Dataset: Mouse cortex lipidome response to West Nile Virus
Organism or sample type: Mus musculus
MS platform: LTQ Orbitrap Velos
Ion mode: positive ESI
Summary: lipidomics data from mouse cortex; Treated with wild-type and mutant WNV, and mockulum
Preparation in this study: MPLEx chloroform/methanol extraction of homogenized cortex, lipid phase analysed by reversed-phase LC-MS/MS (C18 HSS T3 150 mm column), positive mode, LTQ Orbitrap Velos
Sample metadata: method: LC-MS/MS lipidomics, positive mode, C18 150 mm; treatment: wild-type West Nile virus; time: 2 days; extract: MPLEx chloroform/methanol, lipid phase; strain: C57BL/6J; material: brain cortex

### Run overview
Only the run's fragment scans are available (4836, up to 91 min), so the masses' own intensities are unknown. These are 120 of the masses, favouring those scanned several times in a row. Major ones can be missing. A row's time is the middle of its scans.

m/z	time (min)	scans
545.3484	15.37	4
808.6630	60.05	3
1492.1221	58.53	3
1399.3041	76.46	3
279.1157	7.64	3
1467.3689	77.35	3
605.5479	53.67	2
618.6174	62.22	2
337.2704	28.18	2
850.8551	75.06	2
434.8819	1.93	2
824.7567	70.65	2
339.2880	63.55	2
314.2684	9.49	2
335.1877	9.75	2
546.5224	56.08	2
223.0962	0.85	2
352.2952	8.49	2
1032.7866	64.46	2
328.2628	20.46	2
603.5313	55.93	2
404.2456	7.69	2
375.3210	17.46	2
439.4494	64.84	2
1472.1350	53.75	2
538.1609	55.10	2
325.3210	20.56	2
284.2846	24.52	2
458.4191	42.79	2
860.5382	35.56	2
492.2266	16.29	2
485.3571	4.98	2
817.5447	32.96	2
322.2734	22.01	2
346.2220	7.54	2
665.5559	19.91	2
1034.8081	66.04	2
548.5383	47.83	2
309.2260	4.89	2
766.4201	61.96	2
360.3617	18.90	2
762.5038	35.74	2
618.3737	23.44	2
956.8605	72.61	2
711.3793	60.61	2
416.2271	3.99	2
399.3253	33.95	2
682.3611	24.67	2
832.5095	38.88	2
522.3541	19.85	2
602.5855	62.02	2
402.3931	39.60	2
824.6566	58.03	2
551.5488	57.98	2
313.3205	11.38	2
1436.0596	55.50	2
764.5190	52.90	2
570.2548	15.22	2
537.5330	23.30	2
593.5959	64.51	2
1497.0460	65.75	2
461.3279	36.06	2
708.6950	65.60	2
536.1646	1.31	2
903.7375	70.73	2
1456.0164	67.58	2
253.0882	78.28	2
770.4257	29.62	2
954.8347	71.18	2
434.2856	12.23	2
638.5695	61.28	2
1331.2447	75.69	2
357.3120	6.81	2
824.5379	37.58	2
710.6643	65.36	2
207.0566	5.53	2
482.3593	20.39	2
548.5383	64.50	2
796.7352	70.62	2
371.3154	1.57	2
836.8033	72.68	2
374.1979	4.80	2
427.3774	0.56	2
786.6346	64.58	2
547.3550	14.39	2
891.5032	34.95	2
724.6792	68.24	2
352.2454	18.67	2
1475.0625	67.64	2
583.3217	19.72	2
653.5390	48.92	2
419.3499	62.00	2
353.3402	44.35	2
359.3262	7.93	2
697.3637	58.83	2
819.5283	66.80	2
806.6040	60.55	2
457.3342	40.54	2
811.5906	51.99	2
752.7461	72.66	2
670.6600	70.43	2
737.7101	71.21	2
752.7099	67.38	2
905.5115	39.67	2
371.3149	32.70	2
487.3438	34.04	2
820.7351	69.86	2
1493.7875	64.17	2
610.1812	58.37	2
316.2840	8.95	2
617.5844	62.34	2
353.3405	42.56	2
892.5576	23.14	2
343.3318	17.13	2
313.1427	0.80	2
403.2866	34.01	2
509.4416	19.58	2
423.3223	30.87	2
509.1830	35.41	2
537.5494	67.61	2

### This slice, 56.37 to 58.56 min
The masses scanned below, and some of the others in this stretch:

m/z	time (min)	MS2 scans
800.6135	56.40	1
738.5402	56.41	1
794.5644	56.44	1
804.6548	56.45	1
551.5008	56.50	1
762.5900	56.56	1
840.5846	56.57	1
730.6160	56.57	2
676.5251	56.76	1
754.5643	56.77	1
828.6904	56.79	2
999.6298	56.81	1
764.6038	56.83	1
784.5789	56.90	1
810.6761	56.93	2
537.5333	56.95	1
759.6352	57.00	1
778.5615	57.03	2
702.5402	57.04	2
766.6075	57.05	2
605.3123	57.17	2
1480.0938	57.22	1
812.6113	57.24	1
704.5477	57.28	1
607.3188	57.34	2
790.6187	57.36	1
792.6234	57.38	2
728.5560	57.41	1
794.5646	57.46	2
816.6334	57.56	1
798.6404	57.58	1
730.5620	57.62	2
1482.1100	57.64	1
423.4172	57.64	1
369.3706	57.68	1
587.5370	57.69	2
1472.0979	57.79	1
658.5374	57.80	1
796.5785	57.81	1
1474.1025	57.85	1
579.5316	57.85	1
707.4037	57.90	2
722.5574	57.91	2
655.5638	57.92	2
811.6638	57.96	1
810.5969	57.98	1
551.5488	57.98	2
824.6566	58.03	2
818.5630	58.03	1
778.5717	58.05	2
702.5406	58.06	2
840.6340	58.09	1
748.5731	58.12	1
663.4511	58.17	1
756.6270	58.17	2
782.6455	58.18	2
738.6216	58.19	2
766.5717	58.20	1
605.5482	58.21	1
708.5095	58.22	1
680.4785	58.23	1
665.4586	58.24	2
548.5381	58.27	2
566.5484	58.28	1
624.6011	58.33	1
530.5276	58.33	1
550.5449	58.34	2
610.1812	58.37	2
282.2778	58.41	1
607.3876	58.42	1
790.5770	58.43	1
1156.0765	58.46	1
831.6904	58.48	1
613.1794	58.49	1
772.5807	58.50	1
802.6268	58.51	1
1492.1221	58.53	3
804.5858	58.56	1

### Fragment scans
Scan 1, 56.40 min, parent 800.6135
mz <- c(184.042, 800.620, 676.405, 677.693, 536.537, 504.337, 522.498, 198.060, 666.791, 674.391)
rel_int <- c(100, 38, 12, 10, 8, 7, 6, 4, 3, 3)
Tentative composition C45H87NO8P+. Some main peaks are unassigned, so the spectrum may be mixed.

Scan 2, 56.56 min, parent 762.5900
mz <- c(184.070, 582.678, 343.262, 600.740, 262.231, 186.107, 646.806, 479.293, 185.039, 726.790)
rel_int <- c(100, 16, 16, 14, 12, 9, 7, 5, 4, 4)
Tentative composition C42H83NO8P+. What was isolated is the M+2 isotope of that ion.

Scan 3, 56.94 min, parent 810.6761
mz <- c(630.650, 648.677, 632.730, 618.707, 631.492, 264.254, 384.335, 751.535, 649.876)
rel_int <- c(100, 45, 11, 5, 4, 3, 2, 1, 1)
Ion formula C48H92NO8+; adduct and structure open. A better scan would help confirm this.

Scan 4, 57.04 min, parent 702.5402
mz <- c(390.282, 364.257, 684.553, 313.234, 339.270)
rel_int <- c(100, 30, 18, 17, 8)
Tentative composition C39H77NO7P+. A better scan would help confirm this.

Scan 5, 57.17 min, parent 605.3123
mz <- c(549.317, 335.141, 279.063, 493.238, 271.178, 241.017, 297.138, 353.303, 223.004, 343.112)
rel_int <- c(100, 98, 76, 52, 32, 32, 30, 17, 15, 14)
Ion formula C33H51O6P2+; adduct and structure open. A better scan would help confirm this.

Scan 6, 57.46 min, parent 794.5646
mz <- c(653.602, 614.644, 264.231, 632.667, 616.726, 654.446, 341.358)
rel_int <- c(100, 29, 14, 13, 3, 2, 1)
Tentative composition C45H81NO8P+. A better scan would help confirm this.

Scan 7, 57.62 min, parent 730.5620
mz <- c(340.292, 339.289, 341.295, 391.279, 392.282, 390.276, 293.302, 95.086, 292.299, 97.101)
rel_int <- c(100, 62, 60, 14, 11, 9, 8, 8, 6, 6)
Small ions: 97.101 C7H13+, 95.086 C7H11+. Formula: undetermined. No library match.

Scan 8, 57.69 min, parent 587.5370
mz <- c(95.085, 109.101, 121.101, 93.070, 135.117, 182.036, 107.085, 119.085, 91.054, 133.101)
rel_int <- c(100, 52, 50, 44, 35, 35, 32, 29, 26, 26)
Tentative composition C39H71O3+.
Fragment ions:
91.054: C7H7+
93.070: C7H9+
95.085: C7H11+
107.085: C8H11+
109.101: C8H13+
119.085: C9H11+
121.101: C9H13+
133.101: C10H13+
135.117: C10H15+

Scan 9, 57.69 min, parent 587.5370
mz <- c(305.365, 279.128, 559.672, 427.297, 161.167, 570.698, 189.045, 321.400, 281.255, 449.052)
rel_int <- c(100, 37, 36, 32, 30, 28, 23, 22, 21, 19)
Tentative composition C39H71O3+. A better scan would help confirm this. Some main peaks are unassigned, so the spectrum may be mixed.

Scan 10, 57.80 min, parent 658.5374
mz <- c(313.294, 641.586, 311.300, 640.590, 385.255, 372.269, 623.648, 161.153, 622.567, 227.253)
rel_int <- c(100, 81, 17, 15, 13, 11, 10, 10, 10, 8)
Ion formula C41H72NO5+; adduct and structure open. A better scan would help confirm this. Some main peaks are unassigned, so the spectrum may be mixed.

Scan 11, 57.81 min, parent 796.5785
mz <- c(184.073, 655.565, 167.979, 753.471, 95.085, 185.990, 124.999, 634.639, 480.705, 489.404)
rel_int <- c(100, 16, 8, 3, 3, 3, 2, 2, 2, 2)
Tentative composition C45H83NO8P+. A better scan would help confirm this.
Fragment ions:
184.073: C5H15NO4P+
655.565: C43H75O4+

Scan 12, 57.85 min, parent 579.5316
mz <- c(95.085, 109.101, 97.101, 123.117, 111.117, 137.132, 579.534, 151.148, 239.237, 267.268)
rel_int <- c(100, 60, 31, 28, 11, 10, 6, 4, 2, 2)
Tentative composition C37H71O4+.
Fragment ions:
95.085: C7H11+
97.101: C7H13+
109.101: C8H13+
111.117: C8H15+
123.117: C9H15+
137.132: C10H17+
151.148: C11H19+
579.534: C37H71O4+ precursor

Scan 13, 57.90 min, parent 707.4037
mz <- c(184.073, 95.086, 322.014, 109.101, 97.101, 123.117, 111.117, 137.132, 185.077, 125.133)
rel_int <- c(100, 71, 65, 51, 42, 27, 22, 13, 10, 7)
Small ions: 137.132 C10H17+, 125.133 C9H17+, 123.117 C9H15+, 111.117 C8H15+, 109.101 C8H13+, 97.101 C7H13+, 95.086 C7H11+. Tentative formulas, best first: C44H55N2O6+ 0.12. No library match.

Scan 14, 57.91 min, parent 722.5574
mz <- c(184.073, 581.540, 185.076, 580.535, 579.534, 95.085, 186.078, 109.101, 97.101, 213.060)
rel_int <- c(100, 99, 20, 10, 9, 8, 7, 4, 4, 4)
Tentative composition C39H79NO8P+. What was isolated is the M+2 isotope of that ion.

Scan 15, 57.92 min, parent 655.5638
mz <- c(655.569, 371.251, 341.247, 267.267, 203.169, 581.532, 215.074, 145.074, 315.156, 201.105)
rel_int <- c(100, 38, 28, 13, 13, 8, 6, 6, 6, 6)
Ion formula C43H75O4+; adduct and structure open. A better scan would help confirm this.

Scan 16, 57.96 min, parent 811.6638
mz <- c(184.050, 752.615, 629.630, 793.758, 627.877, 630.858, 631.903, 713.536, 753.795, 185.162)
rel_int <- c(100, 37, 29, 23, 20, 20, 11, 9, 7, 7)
Tentative composition C45H93N2NaO6P+. A better scan would help confirm this.
Fragment ions:
629.630: C40H82N2NaO+

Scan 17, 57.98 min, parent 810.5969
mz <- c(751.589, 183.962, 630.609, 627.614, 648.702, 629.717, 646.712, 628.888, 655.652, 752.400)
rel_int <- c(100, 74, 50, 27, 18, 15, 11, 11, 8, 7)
Likely the lipid PC 38:4 (C46H84NO8P, [M+H]+).
Fragment ions:
751.589: C44H82NO6P+•

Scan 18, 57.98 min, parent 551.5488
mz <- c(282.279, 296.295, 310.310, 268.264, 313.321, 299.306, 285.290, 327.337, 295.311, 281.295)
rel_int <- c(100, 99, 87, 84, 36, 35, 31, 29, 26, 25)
[M+H]+ of C35H70N2O2; a weak lead is N-[2-(hexadecanoylamino)ethyl]heptadecanamide, CCCCCCCCCCCCCCCCC(=O)NCCNC(=O)CCCCCCCCCCCCCCC or something close to it.
Fragment ions:
268.264: C17H34NO+
281.295: C18H37N2+
282.279: C18H36NO+
285.290: C17H37N2O+
295.311: C19H39N2+
296.295: C19H38NO+
299.306: C18H39N2O+
310.310: C20H40NO+
313.321: C19H41N2O+
327.337: C20H43N2O+

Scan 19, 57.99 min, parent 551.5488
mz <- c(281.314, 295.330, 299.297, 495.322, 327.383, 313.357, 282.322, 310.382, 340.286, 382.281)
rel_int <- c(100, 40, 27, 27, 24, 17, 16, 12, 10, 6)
Ion formula C35H71N2O2+; adduct and structure open. A better scan would help confirm this. Some main peaks are unassigned, so the spectrum may be mixed.

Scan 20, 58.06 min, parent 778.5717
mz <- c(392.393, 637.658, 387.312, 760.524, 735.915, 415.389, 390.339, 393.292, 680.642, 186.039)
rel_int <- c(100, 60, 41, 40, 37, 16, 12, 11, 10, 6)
Ion formula C45H81NO7P+; adduct and structure open. A better scan would help confirm this.

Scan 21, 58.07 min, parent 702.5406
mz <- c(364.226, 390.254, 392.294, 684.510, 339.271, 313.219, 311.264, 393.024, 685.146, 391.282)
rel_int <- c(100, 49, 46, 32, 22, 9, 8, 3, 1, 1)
Tentative composition C39H77NO7P+.
Fragment ions:
392.294: C20H43NO4P+
684.510: C39H73O7P+•

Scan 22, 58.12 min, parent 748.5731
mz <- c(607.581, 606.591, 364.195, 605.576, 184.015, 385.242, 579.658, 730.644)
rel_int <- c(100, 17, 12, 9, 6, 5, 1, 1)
A weak lead: PC 33:1, C41H80NO8P, [M+H]+. What was isolated is the M+2 isotope of that ion.

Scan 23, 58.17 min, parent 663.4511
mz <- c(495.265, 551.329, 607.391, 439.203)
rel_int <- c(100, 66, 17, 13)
Likely Tris(2,4-di-tert-butylphenyl)phosphate, CC(C)(C)c1ccc(OP(=O)(Oc2ccc(C(C)(C)C)cc2C(C)(C)C)Oc2ccc(C(C)(C)C)cc2C(C)(C)C)c(C(C)(C)C)c1 (C42H63O4P, [M+H]+). Likely class: Organic phosphoric acids and derivatives.
Possible structures for C42H63O4P [M+H]+ (probability):
Tris(2,4-di-tert-butylphenyl)phosphate, CC(C)(C)c1ccc(OP(=O)(Oc2ccc(C(C)(C)C)cc2C(C)(C)C)Oc2ccc(C(C)(C)C)cc2C(C)(C)C)c(C(C)(C)C)c1, p=0.80
tris(3,5-ditert-butylphenyl) phosphate, CC(C)(C)c1cc(OP(=O)(Oc2cc(C(C)(C)C)cc(C(C)(C)C)c2)Oc2cc(C(C)(C)C)cc(C(C)(C)C)c2)cc(C(C)(C)C)c1, p=0.04
not listed, p=0.16
Fragment ions:
439.203: C26H32O4P+
495.265: C30H40O4P+
551.329: C34H48O4P+
607.391: C38H56O4P+

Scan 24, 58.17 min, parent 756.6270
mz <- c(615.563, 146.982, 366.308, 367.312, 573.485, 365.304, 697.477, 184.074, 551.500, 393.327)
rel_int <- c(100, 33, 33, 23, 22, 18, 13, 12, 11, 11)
Formula: undetermined. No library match.

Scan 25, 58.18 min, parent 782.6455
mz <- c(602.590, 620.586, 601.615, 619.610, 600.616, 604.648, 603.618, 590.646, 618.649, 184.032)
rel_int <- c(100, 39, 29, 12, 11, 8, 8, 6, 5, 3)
Tentative composition C46H88NO8+. A better scan would help confirm this.

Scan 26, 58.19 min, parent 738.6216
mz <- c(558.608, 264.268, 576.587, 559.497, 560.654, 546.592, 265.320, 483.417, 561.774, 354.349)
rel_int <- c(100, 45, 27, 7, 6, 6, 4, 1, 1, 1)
Likely the lipid HexCer 38:1;O2 (C44H85NO8, [M+H-H2O]+).
Fragment ions:
264.268: C18H34N+

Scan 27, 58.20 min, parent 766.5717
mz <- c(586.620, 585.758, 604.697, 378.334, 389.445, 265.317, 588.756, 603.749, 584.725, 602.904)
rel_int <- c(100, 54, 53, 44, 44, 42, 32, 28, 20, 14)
Tentative composition C44H81NO7P+. A better scan would help confirm this. Some main peaks are unassigned, so the spectrum may be mixed.

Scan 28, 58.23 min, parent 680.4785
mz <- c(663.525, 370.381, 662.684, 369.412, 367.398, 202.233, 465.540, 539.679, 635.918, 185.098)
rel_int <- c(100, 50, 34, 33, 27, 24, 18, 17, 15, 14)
Tentative composition C42H67NO4P+. This ion alone may not settle the call.

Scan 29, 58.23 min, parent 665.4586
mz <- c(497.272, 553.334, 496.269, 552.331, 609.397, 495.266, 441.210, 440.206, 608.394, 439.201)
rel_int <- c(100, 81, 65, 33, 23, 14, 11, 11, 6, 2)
Tentative composition C42H64O4P+. What was isolated is the M+2 isotope of that ion.

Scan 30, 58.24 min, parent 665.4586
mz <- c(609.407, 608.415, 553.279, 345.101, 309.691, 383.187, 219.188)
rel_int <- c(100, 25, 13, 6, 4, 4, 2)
[M+H]+ of C42H63O4P; best candidate, uncertain: Tris(2,4-di-tert-butylphenyl)phosphate, CC(C)(C)c1ccc(OP(=O)(Oc2ccc(C(C)(C)C)cc2C(C)(C)C)Oc2ccc(C(C)(C)C)cc2C(C)(C)C)c(C(C)(C)C)c1. What was isolated is the M+2 isotope of that ion.

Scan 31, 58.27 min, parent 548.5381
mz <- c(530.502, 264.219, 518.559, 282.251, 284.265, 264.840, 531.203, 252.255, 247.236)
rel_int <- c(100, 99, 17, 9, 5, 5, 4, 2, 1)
Ion formula C36H70NO2+; adduct and structure open. A better scan would help confirm this. Some main peaks are unassigned, so the spectrum may be mixed.

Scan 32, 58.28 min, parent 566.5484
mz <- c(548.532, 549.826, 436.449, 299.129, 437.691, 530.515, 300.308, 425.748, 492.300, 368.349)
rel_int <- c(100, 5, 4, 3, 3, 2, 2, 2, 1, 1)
Ion formula C36H72NO3+; adduct and structure open.

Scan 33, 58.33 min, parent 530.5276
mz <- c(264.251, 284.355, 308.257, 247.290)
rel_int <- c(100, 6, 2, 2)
Tentative composition C36H68NO+. A better scan would help confirm this. Some main peaks are unassigned, so the spectrum may be mixed.

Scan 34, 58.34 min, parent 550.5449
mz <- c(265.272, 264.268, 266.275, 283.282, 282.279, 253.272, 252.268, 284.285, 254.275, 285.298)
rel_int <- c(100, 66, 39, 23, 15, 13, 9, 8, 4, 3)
Ion formula C36H70NO2+; adduct and structure open. What was isolated is the M+2 isotope of that ion.

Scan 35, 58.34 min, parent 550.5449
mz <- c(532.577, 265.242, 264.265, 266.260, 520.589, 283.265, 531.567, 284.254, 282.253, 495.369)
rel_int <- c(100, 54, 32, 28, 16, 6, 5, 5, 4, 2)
Tentative composition C36H70NO2+. What was isolated is the M+2 isotope of that ion.

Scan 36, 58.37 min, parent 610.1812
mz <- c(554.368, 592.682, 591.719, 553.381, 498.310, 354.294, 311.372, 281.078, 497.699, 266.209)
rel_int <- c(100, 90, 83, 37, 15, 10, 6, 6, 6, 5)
Reads as siloxane background ion. A better scan would help confirm this.

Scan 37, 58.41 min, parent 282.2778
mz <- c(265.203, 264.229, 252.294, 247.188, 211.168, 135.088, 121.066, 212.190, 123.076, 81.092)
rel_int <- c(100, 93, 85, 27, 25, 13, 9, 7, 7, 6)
Tentative composition C18H36NO+.

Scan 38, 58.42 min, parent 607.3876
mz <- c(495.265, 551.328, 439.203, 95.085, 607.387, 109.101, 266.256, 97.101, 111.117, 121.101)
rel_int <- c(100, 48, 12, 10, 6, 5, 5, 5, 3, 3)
Ion C38H56O4P+, likely [M+H]+ of C38H55O4P; structure open.
Possible structures for C38H55O4P [M+H]+ (probability):
CC(C)(C)c1ccc(OP(=O)(Oc2ccc(C(C)(C)C)cc2C(C)(C)C)Oc2ccc(C(C)(C)C)cc2C(C)(C)C)cc1 (in silico), p=0.15
(2-tert-butylphenyl) bis(2,4-ditert-butylphenyl) phosphate, CC(C)(C)c1ccc(OP(=O)(Oc2ccccc2C(C)(C)C)Oc2ccc(C(C)(C)C)cc2C(C)(C)C)c(C(C)(C)C)c1, p=0.06
not listed, p=0.79
Fragment ions:
95.085: C7H11+
97.101: C7H13+
109.101: C8H13+
439.203: C26H32O4P+
495.265: C30H40O4P+
551.328: C34H48O4P+
607.387: C38H56O4P+ precursor

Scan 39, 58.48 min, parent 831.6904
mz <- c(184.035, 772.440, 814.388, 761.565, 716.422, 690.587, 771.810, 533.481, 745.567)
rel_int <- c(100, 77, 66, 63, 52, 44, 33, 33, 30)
Tentative composition C47H96N2O7P+. A better scan would help confirm this.

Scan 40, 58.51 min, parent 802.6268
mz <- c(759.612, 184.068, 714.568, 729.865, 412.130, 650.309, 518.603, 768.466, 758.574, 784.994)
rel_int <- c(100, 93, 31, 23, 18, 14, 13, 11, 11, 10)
A weak lead: PC 37:1, C45H88NO8P, [M+H]+.

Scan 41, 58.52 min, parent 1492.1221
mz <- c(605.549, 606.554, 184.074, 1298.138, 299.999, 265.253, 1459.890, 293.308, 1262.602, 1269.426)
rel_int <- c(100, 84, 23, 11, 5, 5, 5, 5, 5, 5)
Tentative composition C82H161N2O16P2+. This ion alone may not settle the call. Some main peaks are unassigned, so the spectrum may be mixed.

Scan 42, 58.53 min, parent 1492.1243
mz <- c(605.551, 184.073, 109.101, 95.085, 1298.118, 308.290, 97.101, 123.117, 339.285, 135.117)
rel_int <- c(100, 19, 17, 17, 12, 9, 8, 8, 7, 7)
Tentative composition C82H161N2O16P2+. This ion alone may not settle the call. Some main peaks are unassigned, so the spectrum may be mixed.

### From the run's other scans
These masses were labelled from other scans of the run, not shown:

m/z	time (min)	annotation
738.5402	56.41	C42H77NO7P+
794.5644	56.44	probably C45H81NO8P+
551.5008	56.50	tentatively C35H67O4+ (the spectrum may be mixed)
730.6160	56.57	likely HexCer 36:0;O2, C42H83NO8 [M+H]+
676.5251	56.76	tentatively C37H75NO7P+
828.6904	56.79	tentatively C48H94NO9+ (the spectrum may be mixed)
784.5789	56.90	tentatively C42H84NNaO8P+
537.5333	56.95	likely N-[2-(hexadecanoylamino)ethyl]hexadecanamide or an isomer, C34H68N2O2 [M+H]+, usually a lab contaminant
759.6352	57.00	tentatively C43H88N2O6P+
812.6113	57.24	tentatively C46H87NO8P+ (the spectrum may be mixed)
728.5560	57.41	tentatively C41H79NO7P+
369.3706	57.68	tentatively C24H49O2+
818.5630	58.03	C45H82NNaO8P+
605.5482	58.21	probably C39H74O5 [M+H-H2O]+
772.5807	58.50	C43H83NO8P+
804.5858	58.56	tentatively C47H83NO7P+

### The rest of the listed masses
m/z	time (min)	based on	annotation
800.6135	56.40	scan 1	tentatively C45H87NO8P+ (the spectrum may be mixed)
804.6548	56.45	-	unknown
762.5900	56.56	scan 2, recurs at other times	perhaps an isotope peak of C42H83NO8P+ (perhaps background, or a peak's tail)
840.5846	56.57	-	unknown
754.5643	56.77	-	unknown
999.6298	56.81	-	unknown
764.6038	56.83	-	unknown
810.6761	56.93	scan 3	probably C48H92NO8+
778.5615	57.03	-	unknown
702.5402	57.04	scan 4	tentatively C39H77NO7P+
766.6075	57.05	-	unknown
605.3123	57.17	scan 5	probably C33H51O6P2+
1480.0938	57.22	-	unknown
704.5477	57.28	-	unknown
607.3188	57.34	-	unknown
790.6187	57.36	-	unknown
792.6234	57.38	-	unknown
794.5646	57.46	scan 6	tentatively C45H81NO8P+
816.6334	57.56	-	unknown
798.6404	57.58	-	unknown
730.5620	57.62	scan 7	unknown
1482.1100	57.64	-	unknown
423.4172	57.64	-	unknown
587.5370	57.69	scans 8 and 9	tentatively C39H71O3+
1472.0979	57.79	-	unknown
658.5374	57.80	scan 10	probably C41H72NO5+ (the spectrum may be mixed)
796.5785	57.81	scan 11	tentatively C45H83NO8P+
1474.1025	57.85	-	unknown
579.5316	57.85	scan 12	tentatively C37H71O4+
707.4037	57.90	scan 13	unknown
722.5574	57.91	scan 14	perhaps an isotope peak of C39H79NO8P+
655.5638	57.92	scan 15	probably C43H75O4+
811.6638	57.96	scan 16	tentatively C45H93N2NaO6P+
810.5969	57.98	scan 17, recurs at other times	likely PC 38:4, C46H84NO8P [M+H]+ (perhaps background, or a peak's tail)
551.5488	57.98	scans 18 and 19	tentatively N-[2-(hexadecanoylamino)ethyl]heptadecanamide or an isomer, C35H70N2O2 [M+H]+, usually a lab contaminant
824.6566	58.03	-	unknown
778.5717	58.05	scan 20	probably C45H81NO7P+
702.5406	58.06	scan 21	tentatively C39H77NO7P+
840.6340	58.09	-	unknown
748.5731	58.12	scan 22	perhaps an isotope peak of C41H81NO8P+
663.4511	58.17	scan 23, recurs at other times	likely Tris(2,4-di-tert-butylphenyl)phosphate, C42H63O4P [M+H]+, usually a lab contaminant (perhaps background, or a peak's tail)
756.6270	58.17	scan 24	unknown
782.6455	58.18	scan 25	tentatively C46H88NO8+
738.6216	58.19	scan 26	likely HexCer 38:1;O2, C44H85NO8 [M+H-H2O]+
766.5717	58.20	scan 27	tentatively C44H81NO7P+ (the spectrum may be mixed)
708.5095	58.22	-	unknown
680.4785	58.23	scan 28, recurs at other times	tentatively C42H67NO4P+ (perhaps background, or a peak's tail)
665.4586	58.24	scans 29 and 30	perhaps an isotope peak of C42H64O4P+
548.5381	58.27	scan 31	probably C36H70NO2+ (the spectrum may be mixed)
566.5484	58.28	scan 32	probably C36H72NO3+
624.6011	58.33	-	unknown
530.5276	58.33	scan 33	tentatively C36H68NO+ (the spectrum may be mixed)
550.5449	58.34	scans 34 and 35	perhaps an isotope peak of C36H70NO2+
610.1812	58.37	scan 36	probably a siloxane background ion
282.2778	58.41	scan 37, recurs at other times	tentatively C18H36NO+ (perhaps background, or a peak's tail)
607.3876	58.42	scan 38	probably C38H55O4P [M+H]+
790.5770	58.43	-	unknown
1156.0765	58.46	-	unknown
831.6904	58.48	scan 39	tentatively C47H96N2O7P+
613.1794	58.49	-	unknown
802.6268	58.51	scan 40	tentatively PC 37:1, C45H88NO8P [M+H]+
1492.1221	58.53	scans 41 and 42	tentatively C82H161N2O16P2+ (the spectrum may be mixed)